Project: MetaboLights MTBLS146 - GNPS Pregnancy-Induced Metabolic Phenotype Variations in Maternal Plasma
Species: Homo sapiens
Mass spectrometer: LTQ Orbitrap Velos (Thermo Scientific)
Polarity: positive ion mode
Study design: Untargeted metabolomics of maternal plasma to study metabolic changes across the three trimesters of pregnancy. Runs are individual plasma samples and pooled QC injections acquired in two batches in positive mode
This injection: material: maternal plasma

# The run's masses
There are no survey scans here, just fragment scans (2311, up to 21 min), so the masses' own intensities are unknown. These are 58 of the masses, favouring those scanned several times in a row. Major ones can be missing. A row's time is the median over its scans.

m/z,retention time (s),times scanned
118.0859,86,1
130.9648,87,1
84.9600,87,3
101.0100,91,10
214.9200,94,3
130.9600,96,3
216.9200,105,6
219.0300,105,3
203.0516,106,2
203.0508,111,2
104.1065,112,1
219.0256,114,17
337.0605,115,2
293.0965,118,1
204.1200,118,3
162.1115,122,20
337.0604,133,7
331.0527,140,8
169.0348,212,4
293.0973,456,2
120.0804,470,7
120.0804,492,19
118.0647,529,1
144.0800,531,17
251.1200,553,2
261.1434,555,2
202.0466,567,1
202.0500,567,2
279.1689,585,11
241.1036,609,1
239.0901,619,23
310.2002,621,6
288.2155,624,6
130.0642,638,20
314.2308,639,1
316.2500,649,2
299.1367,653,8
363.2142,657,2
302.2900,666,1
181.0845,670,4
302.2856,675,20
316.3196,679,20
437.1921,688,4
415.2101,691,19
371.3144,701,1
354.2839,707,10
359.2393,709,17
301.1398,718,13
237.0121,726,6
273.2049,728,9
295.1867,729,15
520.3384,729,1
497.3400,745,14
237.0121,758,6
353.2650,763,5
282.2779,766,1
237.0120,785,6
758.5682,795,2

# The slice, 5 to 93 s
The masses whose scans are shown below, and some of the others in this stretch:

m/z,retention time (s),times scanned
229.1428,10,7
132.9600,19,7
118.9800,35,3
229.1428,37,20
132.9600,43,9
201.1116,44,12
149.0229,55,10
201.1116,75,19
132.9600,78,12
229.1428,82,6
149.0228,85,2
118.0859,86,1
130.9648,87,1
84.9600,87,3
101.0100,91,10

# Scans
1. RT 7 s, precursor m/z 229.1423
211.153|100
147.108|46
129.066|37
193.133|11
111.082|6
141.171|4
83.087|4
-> Best ion formula, uncertain: C12H21O4+. This scan alone may not settle the call. Much of the strong signal is not assigned to this ion.

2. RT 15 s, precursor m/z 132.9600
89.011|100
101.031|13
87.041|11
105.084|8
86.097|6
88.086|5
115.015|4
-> Reads as inorganic or metal-containing ion. This scan alone may not settle the call.

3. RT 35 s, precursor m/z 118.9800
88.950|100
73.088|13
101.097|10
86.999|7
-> Reads as inorganic or metal-containing ion. This scan alone may not settle the call.

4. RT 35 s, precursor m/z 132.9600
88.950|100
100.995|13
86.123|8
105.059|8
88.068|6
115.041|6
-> Reads as inorganic or metal-containing ion. This scan alone may not settle the call.

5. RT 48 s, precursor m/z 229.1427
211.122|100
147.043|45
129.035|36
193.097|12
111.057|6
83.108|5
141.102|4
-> Best ion formula, uncertain: C12H21O4+. This scan alone may not settle the call. Much of the strong signal is not assigned to this ion.

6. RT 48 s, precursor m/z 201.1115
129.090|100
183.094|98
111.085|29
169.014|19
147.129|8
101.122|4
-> Best ion formula, uncertain: C10H17O4+. This scan alone may not settle the call. Much of the strong signal is not assigned to this ion.

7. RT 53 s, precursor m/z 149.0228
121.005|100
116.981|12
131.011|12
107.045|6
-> Best ion formula, uncertain: C8H5O3+. This scan alone may not settle the call. Much of the strong signal is not assigned to this ion.

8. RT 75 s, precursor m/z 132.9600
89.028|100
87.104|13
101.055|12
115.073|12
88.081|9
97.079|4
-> Reads as inorganic or metal-containing ion. This scan alone may not settle the call.

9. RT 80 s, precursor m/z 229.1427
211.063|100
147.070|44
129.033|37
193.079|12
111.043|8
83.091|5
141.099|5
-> Best ion formula, uncertain: C12H21O4+. This scan alone may not settle the call. Much of the strong signal is not assigned to this ion.

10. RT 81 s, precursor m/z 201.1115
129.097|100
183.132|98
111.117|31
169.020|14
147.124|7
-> Best ion formula, uncertain: C10H17O4+. This scan alone may not settle the call. Much of the strong signal is not assigned to this ion.

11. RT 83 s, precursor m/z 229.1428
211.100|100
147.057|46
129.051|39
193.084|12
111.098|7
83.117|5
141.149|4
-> The ion is C12H21O4+. This scan alone may not settle the call. Much of the strong signal is not assigned to this ion.

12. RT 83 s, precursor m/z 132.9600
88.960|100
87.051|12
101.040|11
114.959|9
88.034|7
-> Reads as inorganic or metal-containing ion. This scan alone may not settle the call.

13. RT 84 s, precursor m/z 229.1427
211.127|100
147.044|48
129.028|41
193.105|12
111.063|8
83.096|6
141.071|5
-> The ion is C12H21O4+. This scan alone may not settle the call. Much of the strong signal is not assigned to this ion.

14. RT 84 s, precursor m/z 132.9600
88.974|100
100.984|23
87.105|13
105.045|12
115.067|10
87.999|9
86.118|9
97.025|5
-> Reads as inorganic or metal-containing ion. This scan alone may not settle the call.

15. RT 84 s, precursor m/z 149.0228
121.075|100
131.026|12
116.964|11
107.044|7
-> Best ion formula, uncertain: C8H5O3+. This scan alone may not settle the call. Much of the strong signal is not assigned to this ion.

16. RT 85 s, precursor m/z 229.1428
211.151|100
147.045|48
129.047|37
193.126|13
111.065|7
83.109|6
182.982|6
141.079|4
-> Best ion formula, uncertain: C12H21O4+. This scan alone may not settle the call. Much of the strong signal is not assigned to this ion.

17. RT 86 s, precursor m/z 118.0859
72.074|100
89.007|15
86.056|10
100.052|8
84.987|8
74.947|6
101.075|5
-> Best ion formula, uncertain: C5H12NO2+. This scan alone may not settle the call. Much of the strong signal is not assigned to this ion.

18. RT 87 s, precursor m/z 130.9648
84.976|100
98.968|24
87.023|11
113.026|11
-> Reads as inorganic or metal-containing ion. This scan alone may not settle the call.

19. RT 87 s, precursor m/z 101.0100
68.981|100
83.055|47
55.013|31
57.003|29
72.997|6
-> Reads as inorganic or metal-containing ion. This scan alone may not settle the call.

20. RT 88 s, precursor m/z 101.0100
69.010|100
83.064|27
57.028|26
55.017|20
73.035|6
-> Reads as inorganic or metal-containing ion. This scan alone may not settle the call.

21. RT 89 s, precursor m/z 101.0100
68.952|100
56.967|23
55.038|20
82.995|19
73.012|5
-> Reads as inorganic or metal-containing ion. This scan alone may not settle the call.

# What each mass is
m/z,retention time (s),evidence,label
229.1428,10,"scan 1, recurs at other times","tentatively C12H21O4+ (the spectrum may be mixed) (perhaps background, or a peak's tail)"
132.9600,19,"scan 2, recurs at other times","probably an inorganic or metal-containing ion (perhaps background, or a peak's tail)"
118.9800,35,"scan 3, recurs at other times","probably an inorganic or metal-containing ion (perhaps background, or a peak's tail)"
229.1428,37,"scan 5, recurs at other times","tentatively C12H21O4+ (the spectrum may be mixed) (perhaps background, or a peak's tail)"
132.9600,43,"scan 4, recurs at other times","probably an inorganic or metal-containing ion (perhaps background, or a peak's tail)"
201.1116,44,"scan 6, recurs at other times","tentatively C10H17O4+ (the spectrum may be mixed) (perhaps background, or a peak's tail)"
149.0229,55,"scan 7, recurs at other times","tentatively C8H5O3+ (the spectrum may be mixed) (perhaps background, or a peak's tail)"
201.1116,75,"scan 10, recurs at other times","tentatively C10H17O4+ (the spectrum may be mixed) (perhaps background, or a peak's tail)"
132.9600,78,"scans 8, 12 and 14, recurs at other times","probably an inorganic or metal-containing ion (perhaps background, or a peak's tail)"
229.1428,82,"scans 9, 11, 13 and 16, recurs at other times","tentatively C12H21O4+ (the spectrum may be mixed) (perhaps background, or a peak's tail)"
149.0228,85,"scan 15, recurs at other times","tentatively C8H5O3+ (the spectrum may be mixed) (perhaps background, or a peak's tail)"
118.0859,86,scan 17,tentatively C5H12NO2+ (the spectrum may be mixed)
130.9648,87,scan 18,probably an inorganic or metal-containing ion
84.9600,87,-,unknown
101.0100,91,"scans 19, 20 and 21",probably an inorganic or metal-containing ion